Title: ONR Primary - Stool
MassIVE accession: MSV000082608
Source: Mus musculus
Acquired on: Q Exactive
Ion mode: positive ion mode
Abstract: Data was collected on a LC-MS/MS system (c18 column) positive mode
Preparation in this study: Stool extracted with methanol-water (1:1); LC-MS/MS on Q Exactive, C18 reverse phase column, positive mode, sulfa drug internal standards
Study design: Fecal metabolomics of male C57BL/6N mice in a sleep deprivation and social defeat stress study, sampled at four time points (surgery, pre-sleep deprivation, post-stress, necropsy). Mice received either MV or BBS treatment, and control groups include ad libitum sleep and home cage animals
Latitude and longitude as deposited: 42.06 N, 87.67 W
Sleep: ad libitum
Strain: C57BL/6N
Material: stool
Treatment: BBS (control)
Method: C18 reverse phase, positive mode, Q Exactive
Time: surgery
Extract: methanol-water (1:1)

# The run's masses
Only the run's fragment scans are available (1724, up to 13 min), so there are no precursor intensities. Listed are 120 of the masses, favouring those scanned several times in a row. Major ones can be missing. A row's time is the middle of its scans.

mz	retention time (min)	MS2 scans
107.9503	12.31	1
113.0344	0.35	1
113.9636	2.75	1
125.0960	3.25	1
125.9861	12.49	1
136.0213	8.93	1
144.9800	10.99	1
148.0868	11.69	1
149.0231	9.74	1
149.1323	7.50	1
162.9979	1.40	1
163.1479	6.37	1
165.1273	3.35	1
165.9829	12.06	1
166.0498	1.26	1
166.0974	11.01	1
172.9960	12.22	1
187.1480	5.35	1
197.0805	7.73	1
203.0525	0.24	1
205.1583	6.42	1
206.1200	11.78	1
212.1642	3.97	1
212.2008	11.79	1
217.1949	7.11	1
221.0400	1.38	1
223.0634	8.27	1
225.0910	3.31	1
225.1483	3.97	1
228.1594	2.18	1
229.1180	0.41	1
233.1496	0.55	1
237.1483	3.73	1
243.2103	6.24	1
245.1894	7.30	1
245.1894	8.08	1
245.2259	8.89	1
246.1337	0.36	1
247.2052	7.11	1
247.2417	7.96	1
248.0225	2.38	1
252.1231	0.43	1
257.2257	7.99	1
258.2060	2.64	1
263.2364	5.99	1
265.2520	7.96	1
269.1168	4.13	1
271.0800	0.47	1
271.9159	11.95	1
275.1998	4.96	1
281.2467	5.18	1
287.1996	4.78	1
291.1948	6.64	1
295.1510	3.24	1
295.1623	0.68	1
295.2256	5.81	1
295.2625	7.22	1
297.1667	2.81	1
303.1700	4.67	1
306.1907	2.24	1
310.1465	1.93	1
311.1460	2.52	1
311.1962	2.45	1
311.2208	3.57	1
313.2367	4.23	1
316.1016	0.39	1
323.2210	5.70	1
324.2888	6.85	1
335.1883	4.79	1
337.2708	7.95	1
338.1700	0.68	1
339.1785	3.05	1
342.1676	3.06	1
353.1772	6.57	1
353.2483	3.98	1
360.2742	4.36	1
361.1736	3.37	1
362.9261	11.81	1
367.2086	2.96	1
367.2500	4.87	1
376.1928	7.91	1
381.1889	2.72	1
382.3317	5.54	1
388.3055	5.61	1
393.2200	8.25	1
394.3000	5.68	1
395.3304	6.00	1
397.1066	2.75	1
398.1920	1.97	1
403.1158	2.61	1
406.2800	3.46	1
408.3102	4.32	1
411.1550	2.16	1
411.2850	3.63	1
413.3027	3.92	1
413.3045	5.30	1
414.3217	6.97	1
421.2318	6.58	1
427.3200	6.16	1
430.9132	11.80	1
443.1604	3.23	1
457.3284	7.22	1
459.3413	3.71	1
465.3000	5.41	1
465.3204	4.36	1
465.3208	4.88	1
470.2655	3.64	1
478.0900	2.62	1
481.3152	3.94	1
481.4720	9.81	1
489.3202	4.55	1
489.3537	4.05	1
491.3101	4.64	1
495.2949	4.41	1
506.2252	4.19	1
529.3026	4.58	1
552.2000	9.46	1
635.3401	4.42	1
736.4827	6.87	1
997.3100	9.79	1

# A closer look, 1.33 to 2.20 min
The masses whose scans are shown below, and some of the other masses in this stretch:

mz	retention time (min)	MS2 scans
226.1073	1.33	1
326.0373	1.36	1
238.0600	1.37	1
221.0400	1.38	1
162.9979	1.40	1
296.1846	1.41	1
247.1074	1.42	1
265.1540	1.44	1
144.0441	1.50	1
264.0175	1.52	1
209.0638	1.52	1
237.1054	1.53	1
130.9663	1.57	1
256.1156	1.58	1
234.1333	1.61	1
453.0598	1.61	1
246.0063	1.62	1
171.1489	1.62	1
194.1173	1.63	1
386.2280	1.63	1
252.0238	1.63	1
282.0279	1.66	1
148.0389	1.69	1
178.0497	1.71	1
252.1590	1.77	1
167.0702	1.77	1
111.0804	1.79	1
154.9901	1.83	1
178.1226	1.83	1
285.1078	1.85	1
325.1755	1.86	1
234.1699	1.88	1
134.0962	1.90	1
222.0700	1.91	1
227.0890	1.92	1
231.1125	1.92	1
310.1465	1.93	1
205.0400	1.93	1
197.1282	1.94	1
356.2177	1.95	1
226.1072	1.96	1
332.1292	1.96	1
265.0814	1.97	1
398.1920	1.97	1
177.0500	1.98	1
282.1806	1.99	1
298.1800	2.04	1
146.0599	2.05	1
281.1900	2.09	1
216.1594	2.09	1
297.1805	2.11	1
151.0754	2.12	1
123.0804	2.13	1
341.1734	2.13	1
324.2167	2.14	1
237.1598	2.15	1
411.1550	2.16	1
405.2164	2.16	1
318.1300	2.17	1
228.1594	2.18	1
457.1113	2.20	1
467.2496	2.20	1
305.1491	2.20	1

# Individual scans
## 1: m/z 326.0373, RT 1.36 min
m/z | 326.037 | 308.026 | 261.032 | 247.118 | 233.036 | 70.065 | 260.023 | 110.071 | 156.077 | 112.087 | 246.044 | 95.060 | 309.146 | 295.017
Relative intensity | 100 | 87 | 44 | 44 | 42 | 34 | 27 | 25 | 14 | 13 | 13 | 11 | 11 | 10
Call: Likely Urothion, CSc1c(C(O)CO)sc2nc3nc(N)[nH]c(=O)c3nc12 (C11H11N5O3S2, [M+H]+).
Possible structures for C11H11N5O3S2 [M+H]+ (probability):
  Urothion, CSc1c(C(O)CO)sc2nc3nc(N)[nH]c(=O)c3nc12: 0.74
  other: 0.26
Fragment ions:
  326.037 C11H12N5O3S2+ precursor
  308.026 C11H10N5O2S2+ loss of H2O
  261.032 C10H7N5O2S+•
  260.023 C10H6N5O2S+
  246.044 C10H8N5OS+ loss of CH4O2S
  233.036 C9H7N5OS+•
  110.071 C5H8N3+
  95.060 C5H7N2+
  70.065 C4H8N+

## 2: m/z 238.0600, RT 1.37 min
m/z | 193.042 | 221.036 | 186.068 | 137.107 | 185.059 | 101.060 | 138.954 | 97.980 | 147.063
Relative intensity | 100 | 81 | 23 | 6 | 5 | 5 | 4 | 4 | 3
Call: Small ions: 101.060 C5H9O2+. Formula: undetermined. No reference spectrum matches.

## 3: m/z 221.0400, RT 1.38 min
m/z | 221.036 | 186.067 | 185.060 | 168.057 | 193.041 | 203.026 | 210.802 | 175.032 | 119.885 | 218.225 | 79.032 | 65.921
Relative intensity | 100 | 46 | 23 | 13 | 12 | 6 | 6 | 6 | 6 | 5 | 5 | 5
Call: Probably not a sample metabolite as such: calcium adduct ion, CaC11H14Cl+.

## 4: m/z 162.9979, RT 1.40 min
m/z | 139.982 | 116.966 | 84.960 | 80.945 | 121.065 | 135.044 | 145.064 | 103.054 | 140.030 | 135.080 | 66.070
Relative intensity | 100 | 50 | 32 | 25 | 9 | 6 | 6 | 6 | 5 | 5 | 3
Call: Reads as inorganic or metal-containing ion.

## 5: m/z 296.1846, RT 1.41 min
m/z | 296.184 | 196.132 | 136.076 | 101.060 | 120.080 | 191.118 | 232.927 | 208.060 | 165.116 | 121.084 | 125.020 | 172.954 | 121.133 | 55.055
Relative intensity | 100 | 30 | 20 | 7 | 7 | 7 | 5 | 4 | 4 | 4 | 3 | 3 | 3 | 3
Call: Ion C16H26NO4+, likely [M+H]+ of C16H25NO4; structure open. This scan alone may not settle the call.
Fragment ions:
  296.184 C16H26NO4+ precursor
  196.132 C11H18NO2+ loss of C5H8O2
  136.076 C8H10NO+ loss of C8H16O3
  120.080 C8H10N+ loss of C8H16O4
  101.060 C5H9O2+ loss of C11H17NO2
  55.055 C4H7+

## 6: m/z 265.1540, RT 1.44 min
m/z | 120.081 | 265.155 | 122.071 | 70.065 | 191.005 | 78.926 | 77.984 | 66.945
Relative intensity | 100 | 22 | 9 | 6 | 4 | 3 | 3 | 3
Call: Likely Phenylalanylvaline, CC(C)C(NC(=O)C(N)Cc1ccccc1)C(=O)O or a close isomer (C14H20N2O3, [M+H]+).
Fragment ions:
  265.155 C14H21N2O3+ precursor
  120.081 C8H10N+ loss of C6H11NO3
  70.065 C4H8N+ loss of C10H13NO3

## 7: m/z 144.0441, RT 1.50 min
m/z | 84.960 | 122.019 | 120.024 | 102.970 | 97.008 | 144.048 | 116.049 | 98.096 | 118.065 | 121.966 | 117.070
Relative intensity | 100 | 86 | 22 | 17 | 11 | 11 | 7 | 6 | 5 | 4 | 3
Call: Tentative composition C9H6NO+. This scan alone may not settle the call. Much of the strong signal is not assigned to this ion.

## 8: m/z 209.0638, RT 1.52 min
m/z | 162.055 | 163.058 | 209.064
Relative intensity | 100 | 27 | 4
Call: Ion C10H10NO4+, likely [M+H]+ of C10H9NO4; structure open. What was isolated is the M+1 isotope of that ion.

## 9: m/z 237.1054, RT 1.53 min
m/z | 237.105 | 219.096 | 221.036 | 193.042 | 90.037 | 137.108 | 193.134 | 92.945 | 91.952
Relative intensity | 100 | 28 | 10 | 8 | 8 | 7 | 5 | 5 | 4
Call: Tentative composition C12H17N2OS+. This scan alone may not settle the call.

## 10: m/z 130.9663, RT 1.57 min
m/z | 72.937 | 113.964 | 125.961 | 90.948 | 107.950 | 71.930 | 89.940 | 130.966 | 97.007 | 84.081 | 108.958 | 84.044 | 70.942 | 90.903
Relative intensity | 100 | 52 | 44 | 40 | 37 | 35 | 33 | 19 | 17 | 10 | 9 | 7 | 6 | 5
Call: Reads as inorganic or metal-containing ion.

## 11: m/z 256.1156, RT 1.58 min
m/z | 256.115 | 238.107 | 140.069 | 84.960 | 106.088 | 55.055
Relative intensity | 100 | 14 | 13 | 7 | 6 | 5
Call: Ion formula C10H19NNaO5+; adduct and structure open. This ion alone may not settle the call.

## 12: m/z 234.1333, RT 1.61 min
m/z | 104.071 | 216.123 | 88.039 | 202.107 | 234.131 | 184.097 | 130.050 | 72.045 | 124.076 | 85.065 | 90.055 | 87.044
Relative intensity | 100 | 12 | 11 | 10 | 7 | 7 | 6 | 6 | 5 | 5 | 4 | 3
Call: Tentatively Methyl pantothenate, COC(=O)CCNC(=O)C(O)C(C)(C)CO (C10H19NO5, [M+H]+).
Possible structures for C10H19NO5 [M+H]+ (probability):
  Methyl pantothenate, COC(=O)CCNC(=O)C(O)C(C)(C)CO: 0.65
  other: 0.35
Fragment ions:
  234.131 C10H20NO5+ precursor
  216.123 C10H18NO4+ loss of H2O
  202.107 C9H16NO4+ loss of CH4O
  184.097 C9H14NO3+
  130.050 C5H8NO3+ loss of C5H12O2
  124.076 C7H10NO+
  104.071 C4H10NO2+ loss of C6H10O3
  88.039 C3H6NO2+ loss of C7H14O3
  85.065 C5H9O+ loss of C5H11NO4
  72.045 C3H6NO+ loss of C7H14O4

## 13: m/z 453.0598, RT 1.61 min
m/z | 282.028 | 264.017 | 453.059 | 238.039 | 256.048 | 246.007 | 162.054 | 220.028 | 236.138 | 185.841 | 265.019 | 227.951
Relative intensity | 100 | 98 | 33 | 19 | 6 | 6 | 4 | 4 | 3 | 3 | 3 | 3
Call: Candidate ion formulas, none certain: C18H17N2O10S+ 0.34. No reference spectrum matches.

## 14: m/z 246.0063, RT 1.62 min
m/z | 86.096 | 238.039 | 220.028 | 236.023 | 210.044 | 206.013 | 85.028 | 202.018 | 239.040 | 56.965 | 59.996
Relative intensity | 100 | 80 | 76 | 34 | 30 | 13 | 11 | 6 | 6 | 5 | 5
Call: Small ions: 85.028 C4H5O2+. Formula: undetermined. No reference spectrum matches.

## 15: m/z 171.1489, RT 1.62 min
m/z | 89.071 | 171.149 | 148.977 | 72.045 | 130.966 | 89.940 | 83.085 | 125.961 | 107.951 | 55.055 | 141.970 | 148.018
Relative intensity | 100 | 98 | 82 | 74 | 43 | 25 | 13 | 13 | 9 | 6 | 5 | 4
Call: Tentatively 3-Cyclohexyl-1,1-dimethylurea, CN(C)C(=O)NC1CCCCC1 (C9H18N2O, [M+H]+).
Possible structures for C9H18N2O [M+H]+ (probability):
  3-Cyclohexyl-1,1-dimethylurea, CN(C)C(=O)NC1CCCCC1: 0.60
  other: 0.40
Fragment ions:
  171.149 C9H19N2O+ precursor
  89.071 C3H9N2O+ loss of C6H10
  83.085 C6H11+ loss of C3H8N2O
  72.045 C3H6NO+ loss of C6H13N
  55.055 C4H7+ loss of C5H12N2O

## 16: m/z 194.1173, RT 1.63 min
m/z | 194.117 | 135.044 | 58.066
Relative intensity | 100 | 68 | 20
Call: Ion C11H16NO2+, likely [M]+ of C11H16NO2; structure open.
Possible structures for C11H16NO2 [M]+ (probability):
  (4-carboxyphenyl)methyl-trimethylazanium, C[N+](C)(C)Cc1ccc(C(=O)O)cc1: 0.50
  (3-carboxyphenyl)methyl-trimethylazanium, C[N+](C)(C)Cc1cccc(C(=O)O)c1: 0.06
  other: 0.44
Fragment ions:
  194.117 C11H16NO2+ precursor
  135.044 C8H7O2+ loss of C3H9N
  58.066 C3H8N+ loss of C8H8O2

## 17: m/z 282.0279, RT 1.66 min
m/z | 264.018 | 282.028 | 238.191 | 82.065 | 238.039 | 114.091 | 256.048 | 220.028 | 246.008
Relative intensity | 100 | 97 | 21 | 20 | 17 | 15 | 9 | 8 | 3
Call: Mass differences fit H2O to 264.018, CO2 to 238.039. Small ions: 114.091 C6H12NO+, 82.065 C5H8N+. Candidate ion formulas, none certain: C10H14Cl2NO4+ 0.25. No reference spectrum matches.

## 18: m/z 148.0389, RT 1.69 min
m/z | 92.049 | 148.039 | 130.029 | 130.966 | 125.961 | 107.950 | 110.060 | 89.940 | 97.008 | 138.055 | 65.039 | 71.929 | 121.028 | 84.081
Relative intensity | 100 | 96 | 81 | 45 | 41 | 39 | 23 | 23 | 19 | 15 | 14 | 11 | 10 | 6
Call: Ion formula C8H6NO2+; adduct and structure open.

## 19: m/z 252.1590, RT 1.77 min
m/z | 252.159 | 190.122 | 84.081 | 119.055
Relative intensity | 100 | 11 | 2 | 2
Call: Tentative composition C14H22NO3+.
Fragment ions:
  252.159 C14H22NO3+ precursor
  190.122 C12H16NO+ loss of C2H6O2
  84.081 C5H10N+ loss of C9H12O3

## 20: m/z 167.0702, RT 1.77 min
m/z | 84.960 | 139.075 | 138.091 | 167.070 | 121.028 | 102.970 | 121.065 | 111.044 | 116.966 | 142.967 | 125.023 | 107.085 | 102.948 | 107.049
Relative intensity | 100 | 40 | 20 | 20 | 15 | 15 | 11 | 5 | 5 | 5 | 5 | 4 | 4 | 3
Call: Ion C9H11O3+, likely [M+H]+ of C9H10O3; structure open. Much of the strong signal is not assigned to this ion.

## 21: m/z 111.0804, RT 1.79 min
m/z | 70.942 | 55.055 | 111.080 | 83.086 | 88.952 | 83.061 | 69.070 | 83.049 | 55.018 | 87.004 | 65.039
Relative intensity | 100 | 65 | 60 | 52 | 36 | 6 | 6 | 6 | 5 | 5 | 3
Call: Ion formula C7H11O+; adduct and structure open.

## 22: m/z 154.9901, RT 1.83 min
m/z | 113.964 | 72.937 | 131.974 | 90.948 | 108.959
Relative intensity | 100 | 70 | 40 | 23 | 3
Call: Reads as inorganic or metal-containing ion.

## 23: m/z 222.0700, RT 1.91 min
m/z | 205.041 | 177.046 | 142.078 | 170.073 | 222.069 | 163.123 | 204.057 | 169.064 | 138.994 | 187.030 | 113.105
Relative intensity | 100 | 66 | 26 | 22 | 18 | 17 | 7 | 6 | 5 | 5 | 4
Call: Ion formula C12H13ClNO+; adduct and structure open.
Fragment ions:
  222.069 C12H13ClNO+ precursor
  205.041 C12H10ClO+ loss of NH3
  204.057 C12H11ClN+ loss of H2O
  177.046 C11H10Cl+ loss of CH3NO
  142.078 C11H10+•
  138.994 C7H4ClO+ loss of C5H9N

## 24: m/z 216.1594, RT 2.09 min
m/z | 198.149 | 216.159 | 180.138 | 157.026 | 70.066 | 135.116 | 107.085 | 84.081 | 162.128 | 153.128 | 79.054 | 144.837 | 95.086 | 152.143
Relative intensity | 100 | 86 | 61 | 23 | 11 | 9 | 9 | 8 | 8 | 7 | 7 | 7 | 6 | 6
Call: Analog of swainsonine (OC1CN2CCCC(O)C2C1O); mass difference +42.0470, +C3H6. Likely C11H21NO3, observed as [M+H]+. The link is tentative.
Fragment ions:
  216.159 C11H22NO3+ precursor
  198.149 C11H20NO2+ loss of H2O
  180.138 C11H18NO+ loss of 2 H2O
  162.128 C11H16N+ loss of 3 H2O
  152.143 C10H18N+ loss of CH2O2 + H2O
  135.116 C10H15+
  84.081 C5H10N+ loss of C6H12O3
  79.054 C6H7+
  70.066 C4H8N+ loss of C7H14O3

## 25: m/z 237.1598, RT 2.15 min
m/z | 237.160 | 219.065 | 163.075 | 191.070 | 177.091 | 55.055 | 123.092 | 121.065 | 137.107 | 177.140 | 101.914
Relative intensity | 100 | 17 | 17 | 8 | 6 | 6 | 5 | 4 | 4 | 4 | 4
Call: Tentative composition C13H21N2O2+. This scan alone may not settle the call.
Fragment ions:
  237.160 C13H21N2O2+ precursor
  177.091 C11H13O2+ loss of C2H8N2
  163.075 C10H11O2+ loss of C3H10N2
  137.107 C8H13N2+ loss of C5H8O2
  123.092 C7H11N2+ loss of C6H10O2
  121.065 C8H9O+ loss of C5H12N2O
  55.055 C4H7+ loss of C9H14N2O2

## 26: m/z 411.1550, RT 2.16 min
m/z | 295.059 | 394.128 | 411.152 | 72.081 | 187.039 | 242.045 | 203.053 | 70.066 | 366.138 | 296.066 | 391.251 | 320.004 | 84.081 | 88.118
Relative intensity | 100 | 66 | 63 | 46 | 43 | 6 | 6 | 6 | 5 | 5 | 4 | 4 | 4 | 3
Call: Mass differences fit NH3 to 394.128. Candidate ion formulas, none certain: C22H23N2O6+ 0.81. Under C22H23N2O6+: peaks explained: 394.128 C22H20NO6+, 295.059 C17H11O5+, 242.045 C13H8NO4+, 187.039 C11H7O3+, 72.081 C4H10N+, 70.066 C4H8N+. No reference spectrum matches.

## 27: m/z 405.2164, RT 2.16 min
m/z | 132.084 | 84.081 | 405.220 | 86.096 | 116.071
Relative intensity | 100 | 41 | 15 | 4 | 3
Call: Small ions: 84.081 C5H10N+. Candidate ion formulas, none certain: C17H33N4O5S+ 0.20. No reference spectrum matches.

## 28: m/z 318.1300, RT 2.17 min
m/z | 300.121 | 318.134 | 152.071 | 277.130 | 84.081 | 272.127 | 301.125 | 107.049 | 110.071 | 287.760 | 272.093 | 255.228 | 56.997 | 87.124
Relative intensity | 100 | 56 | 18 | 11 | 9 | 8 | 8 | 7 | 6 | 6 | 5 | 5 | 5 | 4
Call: Small ions: 152.071 C8H10NO2+, 110.071 C5H8N3+, 107.049 C7H7O+, 84.081 C5H10N+. Candidate ion formulas, none certain: C15H21NNaO5+ 0.42. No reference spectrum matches.

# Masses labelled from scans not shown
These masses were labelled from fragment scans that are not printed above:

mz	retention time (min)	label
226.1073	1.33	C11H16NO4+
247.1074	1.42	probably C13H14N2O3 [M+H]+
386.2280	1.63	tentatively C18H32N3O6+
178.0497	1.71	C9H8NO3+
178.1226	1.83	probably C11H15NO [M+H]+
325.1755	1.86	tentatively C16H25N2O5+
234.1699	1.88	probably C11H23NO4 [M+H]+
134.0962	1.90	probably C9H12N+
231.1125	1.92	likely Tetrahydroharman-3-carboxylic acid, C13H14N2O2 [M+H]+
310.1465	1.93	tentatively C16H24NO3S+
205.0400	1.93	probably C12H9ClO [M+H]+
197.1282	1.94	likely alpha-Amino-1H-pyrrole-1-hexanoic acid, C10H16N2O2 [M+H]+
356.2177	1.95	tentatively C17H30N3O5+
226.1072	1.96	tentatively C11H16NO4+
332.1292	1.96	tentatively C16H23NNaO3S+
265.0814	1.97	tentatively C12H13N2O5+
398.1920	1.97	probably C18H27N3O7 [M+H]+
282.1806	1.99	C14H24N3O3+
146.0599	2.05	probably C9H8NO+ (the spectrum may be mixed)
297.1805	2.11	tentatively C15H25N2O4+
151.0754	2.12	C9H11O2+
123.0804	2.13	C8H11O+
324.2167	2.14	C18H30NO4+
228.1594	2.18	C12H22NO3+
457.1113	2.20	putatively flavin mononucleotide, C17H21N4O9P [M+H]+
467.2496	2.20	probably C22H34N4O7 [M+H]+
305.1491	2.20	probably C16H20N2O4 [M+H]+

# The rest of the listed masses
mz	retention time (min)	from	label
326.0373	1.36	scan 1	likely Urothion, C11H11N5O3S2 [M+H]+
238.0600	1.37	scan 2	unassigned
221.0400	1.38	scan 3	probably a calcium adduct ion
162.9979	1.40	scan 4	probably an inorganic or metal-containing ion
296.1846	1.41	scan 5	probably C16H25NO4 [M+H]+
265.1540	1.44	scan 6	likely Phenylalanylvaline or an isomer, C14H20N2O3 [M+H]+
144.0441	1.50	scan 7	tentatively C9H6NO+ (the spectrum may be mixed)
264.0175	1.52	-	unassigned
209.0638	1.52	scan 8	perhaps an isotope peak of C10H10NO4+
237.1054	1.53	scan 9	tentatively C12H17N2OS+
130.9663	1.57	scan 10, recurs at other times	probably an inorganic or metal-containing ion (perhaps background, or a peak's tail)
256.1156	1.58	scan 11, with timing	probably [M+Na]+ of the molecule that gives 234.1333 (tentatively Methyl pantothenate)
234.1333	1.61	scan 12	tentatively Methyl pantothenate, C10H19NO5 [M+H]+
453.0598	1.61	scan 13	unassigned
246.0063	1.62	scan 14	unassigned
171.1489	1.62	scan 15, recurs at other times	tentatively 3-Cyclohexyl-1,1-dimethylurea, C9H18N2O [M+H]+ (perhaps background, or a peak's tail)
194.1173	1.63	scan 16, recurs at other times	probably C11H16NO2 [M]+ (perhaps background, or a peak's tail)
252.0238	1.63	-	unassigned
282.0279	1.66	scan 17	unassigned
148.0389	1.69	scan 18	probably C8H6NO2+
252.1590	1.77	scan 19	tentatively C14H22NO3+
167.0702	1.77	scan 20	probably C9H10O3 [M+H]+ (the spectrum may be mixed)
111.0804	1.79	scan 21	probably C7H11O+
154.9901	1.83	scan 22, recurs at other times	probably an inorganic or metal-containing ion (perhaps background, or a peak's tail)
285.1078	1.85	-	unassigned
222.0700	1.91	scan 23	C12H13ClNO+
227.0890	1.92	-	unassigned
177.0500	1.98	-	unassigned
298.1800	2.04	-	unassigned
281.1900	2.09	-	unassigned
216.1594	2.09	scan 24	probably C11H21NO3 [M+H]+
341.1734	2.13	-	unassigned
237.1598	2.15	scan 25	tentatively C13H21N2O2+
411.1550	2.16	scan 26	unassigned
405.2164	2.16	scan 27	unassigned
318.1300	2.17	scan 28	unassigned

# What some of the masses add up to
- At 1.61 min, 2 masses probably come from one molecule, tentatively Methyl pantothenate (C10H19NO5): 234.1333 [M+H]+ and 256.1156 [M+Na]+.